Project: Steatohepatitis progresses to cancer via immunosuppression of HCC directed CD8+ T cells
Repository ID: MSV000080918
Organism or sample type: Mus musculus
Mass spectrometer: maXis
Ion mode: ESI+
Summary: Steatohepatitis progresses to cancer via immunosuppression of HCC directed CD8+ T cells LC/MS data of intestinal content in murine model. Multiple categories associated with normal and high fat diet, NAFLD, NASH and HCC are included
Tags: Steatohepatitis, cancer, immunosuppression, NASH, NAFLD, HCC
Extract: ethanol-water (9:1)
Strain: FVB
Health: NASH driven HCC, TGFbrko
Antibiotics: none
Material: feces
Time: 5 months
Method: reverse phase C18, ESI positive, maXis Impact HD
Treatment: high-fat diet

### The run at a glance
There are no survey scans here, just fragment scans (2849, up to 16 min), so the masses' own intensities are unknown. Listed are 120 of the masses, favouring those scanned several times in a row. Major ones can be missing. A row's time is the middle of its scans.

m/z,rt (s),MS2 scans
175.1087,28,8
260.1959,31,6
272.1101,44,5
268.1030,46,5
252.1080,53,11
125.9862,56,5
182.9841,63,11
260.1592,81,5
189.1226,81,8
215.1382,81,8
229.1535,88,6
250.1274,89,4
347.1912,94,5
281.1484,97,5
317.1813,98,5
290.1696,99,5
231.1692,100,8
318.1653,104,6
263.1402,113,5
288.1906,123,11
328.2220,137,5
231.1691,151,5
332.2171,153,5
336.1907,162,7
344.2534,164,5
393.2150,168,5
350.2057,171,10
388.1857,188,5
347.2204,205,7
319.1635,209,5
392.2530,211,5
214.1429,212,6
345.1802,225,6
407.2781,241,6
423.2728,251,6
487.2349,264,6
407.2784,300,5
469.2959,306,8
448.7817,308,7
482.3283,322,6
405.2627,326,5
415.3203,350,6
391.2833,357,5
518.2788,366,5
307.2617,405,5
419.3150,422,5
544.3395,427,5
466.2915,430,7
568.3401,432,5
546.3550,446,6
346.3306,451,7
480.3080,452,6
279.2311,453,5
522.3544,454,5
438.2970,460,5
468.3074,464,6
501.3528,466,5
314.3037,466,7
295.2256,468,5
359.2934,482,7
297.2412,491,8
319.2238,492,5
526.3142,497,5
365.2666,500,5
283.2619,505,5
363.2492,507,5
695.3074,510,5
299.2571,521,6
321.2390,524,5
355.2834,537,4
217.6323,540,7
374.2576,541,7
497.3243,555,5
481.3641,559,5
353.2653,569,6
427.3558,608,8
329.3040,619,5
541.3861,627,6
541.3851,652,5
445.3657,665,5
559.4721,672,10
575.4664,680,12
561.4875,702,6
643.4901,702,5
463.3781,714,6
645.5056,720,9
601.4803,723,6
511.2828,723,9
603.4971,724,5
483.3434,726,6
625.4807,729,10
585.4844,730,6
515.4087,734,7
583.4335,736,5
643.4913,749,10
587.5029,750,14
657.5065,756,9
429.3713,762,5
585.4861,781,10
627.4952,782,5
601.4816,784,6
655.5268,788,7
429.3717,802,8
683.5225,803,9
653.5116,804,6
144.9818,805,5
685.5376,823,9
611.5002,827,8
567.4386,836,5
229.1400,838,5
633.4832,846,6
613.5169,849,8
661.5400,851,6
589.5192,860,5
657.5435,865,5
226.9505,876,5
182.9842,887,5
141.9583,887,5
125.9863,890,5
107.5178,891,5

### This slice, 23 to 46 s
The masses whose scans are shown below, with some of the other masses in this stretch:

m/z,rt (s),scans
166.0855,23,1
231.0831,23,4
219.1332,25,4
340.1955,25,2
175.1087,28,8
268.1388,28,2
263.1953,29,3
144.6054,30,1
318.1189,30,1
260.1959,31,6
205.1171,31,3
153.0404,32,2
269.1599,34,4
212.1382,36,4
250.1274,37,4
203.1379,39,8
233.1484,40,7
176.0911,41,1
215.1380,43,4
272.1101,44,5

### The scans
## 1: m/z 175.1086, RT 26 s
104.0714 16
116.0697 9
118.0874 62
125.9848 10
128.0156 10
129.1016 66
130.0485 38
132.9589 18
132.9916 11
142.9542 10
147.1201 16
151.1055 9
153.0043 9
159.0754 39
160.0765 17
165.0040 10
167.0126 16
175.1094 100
Fragments with one fitting formula: 116.0697 C5H10NO2+, 104.0714 C4H10NO2+. Formula: undetermined. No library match.

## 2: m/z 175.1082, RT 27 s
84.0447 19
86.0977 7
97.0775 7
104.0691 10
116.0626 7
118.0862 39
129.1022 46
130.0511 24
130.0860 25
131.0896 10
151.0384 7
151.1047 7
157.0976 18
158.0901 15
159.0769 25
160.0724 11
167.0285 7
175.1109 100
Neutral losses: H2O to 157.0976, C2H7N to 130.0511, CH2O2 to 129.1022, C3H9NO2 to 84.0447. Ranked ion formulas (unconfirmed): C7H15N2O3+, score 0.57. Top candidate: [M+H]+ of C7H14N2O3. Assuming C7H15N2O3+: assigned ions: 159.0769 C6H11N2O3+, 157.0976 C7H13N2O2+, 130.0860 C6H12NO2+, 129.1022 C6H13N2O+, 118.0862 C5H12NO2+, 84.0447 C4H6NO+. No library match.

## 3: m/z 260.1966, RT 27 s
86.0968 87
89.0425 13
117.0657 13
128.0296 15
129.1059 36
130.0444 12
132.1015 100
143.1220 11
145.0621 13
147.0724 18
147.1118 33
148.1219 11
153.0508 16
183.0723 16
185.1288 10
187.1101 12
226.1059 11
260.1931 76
Fragments with one fitting formula: 117.0657 C4H9N2O2+, 86.0968 C5H12N+. Possible markers: 86.0968 (leucine or isoleucine immonium). Formula: undetermined. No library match.

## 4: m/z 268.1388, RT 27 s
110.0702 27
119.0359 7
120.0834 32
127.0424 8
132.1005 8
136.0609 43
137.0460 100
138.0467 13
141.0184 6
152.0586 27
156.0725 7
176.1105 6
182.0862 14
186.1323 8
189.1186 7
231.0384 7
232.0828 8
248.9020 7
C11H18N5O3+; most likely C11H17N5O3 as [M+H]+. No structure assigned. Class: Carboxylic acids and derivatives. This scan alone may not settle the call.
Assigned peaks:
- 119.0359 = C5H3N4+
- 136.0609 = C5H6N5+
- 137.0460 = C5H5N4O+
- 152.0586 = C7H8N2O2+•

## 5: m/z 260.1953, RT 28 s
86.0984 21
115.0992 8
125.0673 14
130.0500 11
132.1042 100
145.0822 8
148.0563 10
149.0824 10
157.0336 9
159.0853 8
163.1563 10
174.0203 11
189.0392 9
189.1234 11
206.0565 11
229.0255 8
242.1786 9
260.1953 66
Ion formula probably C12H26N3O3+. This scan alone may not settle the call. Much of the strong signal is not assigned to this ion.

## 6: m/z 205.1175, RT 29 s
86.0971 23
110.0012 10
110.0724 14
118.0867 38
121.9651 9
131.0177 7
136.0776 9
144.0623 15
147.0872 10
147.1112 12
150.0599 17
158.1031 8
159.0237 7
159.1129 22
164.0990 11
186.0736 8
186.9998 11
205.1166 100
Neutral losses: CH2O2 to 159.1129. Fragments with one fitting formula: 118.0867 C5H12NO2+, 86.0971 C5H12N+. Possible markers: 86.0971 (leucine or isoleucine immonium). Ranked ion formulas (unconfirmed): C8H17N2O4+, score 0.20. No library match.

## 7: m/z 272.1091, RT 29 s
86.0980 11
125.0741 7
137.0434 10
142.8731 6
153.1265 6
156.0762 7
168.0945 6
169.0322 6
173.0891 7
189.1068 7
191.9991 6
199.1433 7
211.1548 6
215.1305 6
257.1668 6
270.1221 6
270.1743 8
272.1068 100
Formula: undetermined. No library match.

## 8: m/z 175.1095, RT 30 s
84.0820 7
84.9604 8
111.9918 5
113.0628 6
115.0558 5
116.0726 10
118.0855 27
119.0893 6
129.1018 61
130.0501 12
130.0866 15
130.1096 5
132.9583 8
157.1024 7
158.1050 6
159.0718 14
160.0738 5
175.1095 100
Fragments with one fitting formula: 130.0866 C6H12NO2+, 130.0501 C5H8NO3+. Formula: undetermined. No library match.

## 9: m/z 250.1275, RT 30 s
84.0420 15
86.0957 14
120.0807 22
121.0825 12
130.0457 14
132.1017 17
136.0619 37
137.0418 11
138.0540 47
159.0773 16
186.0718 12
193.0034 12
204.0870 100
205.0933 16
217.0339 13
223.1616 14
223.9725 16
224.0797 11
C10H20NO6+; most likely C10H19NO6 as [M+H]+. No structure assigned.

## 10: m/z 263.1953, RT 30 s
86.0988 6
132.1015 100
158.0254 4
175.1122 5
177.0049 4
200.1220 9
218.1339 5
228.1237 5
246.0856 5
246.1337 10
Ion formula probably C12H27N2O4+.
Assigned peaks:
- 132.1015 = C6H14NO2+

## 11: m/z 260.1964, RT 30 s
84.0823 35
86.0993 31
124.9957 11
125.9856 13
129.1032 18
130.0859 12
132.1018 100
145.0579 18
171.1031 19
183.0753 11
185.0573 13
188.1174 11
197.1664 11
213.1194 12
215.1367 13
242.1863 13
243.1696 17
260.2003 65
Neutral losses: NH3 to 243.1696, H2O to 242.1863. Fragments with one fitting formula: 129.1032 C6H13N2O+. Formula: undetermined. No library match.

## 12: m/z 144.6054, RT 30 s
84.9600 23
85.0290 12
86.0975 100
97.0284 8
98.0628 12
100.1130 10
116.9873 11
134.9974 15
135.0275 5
Formula: undetermined. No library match.

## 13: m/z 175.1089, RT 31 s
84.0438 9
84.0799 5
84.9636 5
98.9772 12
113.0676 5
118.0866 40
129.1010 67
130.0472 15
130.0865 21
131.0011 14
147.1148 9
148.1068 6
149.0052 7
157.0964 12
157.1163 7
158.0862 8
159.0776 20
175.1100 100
Neutral losses: CO to 147.1148. Fragments with one fitting formula: 130.0865 C6H12NO2+, 118.0866 C5H12NO2+, 84.0438 C4H6NO+. Formula: undetermined. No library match.

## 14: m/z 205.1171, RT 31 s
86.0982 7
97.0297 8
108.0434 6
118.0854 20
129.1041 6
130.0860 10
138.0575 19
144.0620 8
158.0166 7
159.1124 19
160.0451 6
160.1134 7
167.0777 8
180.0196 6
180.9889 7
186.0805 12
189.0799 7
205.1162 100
Neutral losses: CH2O2 to 159.1124, C2H5NO2 to 130.0860. Fragments with one fitting formula: 118.0854 C5H12NO2+. Formula: undetermined. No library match.

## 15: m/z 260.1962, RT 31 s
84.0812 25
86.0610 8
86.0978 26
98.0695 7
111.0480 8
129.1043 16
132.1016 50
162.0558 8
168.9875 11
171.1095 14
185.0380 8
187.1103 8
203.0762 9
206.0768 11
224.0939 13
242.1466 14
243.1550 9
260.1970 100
The ion is C12H26N3O3+. This scan alone may not settle the call.

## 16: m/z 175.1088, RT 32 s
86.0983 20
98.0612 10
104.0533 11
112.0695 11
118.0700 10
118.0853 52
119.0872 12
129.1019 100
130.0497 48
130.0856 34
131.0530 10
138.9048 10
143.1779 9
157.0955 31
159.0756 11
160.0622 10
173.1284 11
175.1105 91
Fragments with one fitting formula: 130.0497 C5H8NO3+. Formula: undetermined. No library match.

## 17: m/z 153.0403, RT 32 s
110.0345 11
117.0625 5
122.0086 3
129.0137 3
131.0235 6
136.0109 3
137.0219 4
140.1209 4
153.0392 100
Neutral losses: HNCO to 110.0345. Fragments with one fitting formula: 110.0345 C4H4N3O+. Formula: undetermined. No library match.

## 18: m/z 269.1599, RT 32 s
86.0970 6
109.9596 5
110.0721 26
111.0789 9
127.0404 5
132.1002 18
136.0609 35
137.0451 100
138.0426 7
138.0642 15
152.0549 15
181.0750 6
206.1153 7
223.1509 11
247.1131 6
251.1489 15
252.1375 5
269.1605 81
C12H21N4O3+; most likely C12H20N4O3 as [M+H]+. No structure assigned. This scan alone may not settle the call.
Chance of each structure for C12H20N4O3 [M+H]+:
- Histidinyl-Leucine, CC(C)CC(NC(=O)C(N)Cc1c[nH]cn1)C(=O)O (16%)
- Histidinyl-Isoleucine, CCC(C)C(NC(=O)C(N)Cc1c[nH]cn1)C(=O)O (10%)
- CC(C)CC(NC(=O)C(N)Cn1cccn1)C(=O)O (in silico) (3%)
- not listed (71%)
Assigned peaks:
- 86.0970 = C5H12N+
- 110.0721 = C5H8N3+
- 137.0451 = C5H5N4O+
- 251.1489 = C12H19N4O2+ loss of H2O
- 269.1605 = C12H21N4O3+ (precursor)

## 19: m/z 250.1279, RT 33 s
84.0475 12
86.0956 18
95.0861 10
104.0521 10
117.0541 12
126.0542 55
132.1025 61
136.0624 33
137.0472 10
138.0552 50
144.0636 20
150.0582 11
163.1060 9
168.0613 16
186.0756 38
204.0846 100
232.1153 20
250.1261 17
Ion formula probably C10H20NO6+.
Chance of each structure for C10H19NO6 [M+H]+:
- CCOC1OC(CO)C(O)C(O)C1NC(C)=O (31%)
- COC1OC(CO)C(O)C(OC)C1NC(C)=O (5%)
- CCOC1C(O)C(CO)OC(O)C1NC(C)=O (in silico) (3%)
- not listed (61%)
Assigned peaks:
- 86.0956 = C5H12N+
- 95.0861 = C7H11+
- 117.0541 = C5H9O3+
- 126.0542 = C6H8NO2+
- 132.1025 = C6H14NO2+
- 138.0552 = C7H8NO2+
- 186.0756 = C8H12NO4+
- 250.1261 = C10H20NO6+ (precursor)

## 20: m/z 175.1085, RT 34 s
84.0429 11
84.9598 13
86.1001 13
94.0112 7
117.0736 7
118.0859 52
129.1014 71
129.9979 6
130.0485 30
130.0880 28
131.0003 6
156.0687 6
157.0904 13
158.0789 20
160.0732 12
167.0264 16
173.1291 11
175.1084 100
The ion is C7H15N2O3+. This scan alone may not settle the call.

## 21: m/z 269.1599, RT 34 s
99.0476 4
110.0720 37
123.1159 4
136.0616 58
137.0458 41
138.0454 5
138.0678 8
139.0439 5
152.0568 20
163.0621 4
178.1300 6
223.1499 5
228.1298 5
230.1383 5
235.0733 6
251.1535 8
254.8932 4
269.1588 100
Formula: undetermined. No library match.

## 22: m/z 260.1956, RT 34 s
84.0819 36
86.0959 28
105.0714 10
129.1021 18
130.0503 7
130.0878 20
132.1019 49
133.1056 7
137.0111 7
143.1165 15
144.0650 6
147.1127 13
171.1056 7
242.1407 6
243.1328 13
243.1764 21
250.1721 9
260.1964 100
Ion formula probably C12H26N3O3+.

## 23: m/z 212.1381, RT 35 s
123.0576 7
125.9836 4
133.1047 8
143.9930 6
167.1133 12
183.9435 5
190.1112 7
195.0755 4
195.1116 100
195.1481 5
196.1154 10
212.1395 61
The ion is C10H18N3O2+. This scan alone may not settle the call.

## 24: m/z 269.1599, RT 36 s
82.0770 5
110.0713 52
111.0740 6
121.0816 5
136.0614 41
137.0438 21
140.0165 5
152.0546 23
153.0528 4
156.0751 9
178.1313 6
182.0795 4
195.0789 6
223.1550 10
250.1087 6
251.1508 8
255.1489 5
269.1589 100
Neutral losses: H2O to 251.1508, CH2O2 to 223.1550. Formula: undetermined. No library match.

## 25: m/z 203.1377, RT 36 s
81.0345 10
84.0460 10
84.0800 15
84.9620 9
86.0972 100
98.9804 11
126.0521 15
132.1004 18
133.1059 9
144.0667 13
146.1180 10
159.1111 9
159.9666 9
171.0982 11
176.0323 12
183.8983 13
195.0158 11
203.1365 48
Ion formula probably C9H19N2O3+. Class: Carboxylic acids and derivatives.
Assigned peaks:
- 81.0345 = C5H5O+
- 84.0800 = C5H10N+
- 86.0972 = C5H12N+
- 146.1180 = C7H16NO2+ loss of C2H3NO

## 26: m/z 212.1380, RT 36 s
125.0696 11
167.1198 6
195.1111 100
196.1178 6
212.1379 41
The ion is C10H18N3O2+. This scan alone may not settle the call.

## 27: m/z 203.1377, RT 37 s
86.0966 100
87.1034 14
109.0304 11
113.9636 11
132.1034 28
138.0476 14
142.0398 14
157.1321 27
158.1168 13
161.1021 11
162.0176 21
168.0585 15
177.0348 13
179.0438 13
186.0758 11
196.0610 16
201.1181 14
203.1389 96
C9H19N2O3+; most likely C9H18N2O3 as [M+H]+. No structure assigned.

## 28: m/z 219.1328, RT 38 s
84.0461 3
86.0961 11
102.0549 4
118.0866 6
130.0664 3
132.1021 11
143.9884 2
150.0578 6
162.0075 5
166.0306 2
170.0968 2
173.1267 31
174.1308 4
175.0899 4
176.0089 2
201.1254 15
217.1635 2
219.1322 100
Fragments with one fitting formula: 118.0866 C5H12NO2+, 102.0549 C4H8NO2+, 86.0961 C5H12N+. Possible markers: 86.0961 (leucine or isoleucine immonium). Formula: undetermined. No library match.

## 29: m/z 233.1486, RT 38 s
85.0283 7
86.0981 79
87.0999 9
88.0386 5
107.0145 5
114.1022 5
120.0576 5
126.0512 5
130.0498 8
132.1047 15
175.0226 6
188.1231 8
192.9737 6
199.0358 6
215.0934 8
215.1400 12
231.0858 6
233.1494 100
Ion formula probably C10H21N2O4+.

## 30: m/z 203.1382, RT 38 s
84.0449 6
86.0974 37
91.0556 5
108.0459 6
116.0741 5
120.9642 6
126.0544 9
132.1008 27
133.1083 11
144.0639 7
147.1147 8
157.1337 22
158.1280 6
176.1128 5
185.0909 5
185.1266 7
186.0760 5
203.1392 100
C9H19N2O3+; most likely C9H18N2O3 as [M+H]+. No structure assigned.

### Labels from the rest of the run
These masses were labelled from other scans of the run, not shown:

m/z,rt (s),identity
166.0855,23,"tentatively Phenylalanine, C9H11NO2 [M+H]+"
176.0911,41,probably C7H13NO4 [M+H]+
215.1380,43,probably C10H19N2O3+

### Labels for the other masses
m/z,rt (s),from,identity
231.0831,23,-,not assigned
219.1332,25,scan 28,not assigned
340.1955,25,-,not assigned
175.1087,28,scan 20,probably C7H15N2O3+
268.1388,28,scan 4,probably C11H17N5O3 [M+H]+
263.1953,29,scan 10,tentatively C12H27N2O4+
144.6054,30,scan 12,not assigned
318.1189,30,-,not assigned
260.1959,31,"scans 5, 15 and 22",tentatively C12H26N3O3+ (the spectrum may be mixed)
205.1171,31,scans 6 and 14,not assigned
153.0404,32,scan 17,not assigned
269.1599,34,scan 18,probably C12H20N4O3 [M+H]+
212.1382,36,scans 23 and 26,probably C10H18N3O2+
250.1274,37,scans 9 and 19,probably C10H19NO6 [M+H]+
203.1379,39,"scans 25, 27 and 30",probably C9H18N2O3 [M+H]+
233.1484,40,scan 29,tentatively C10H21N2O4+
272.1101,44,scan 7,not assigned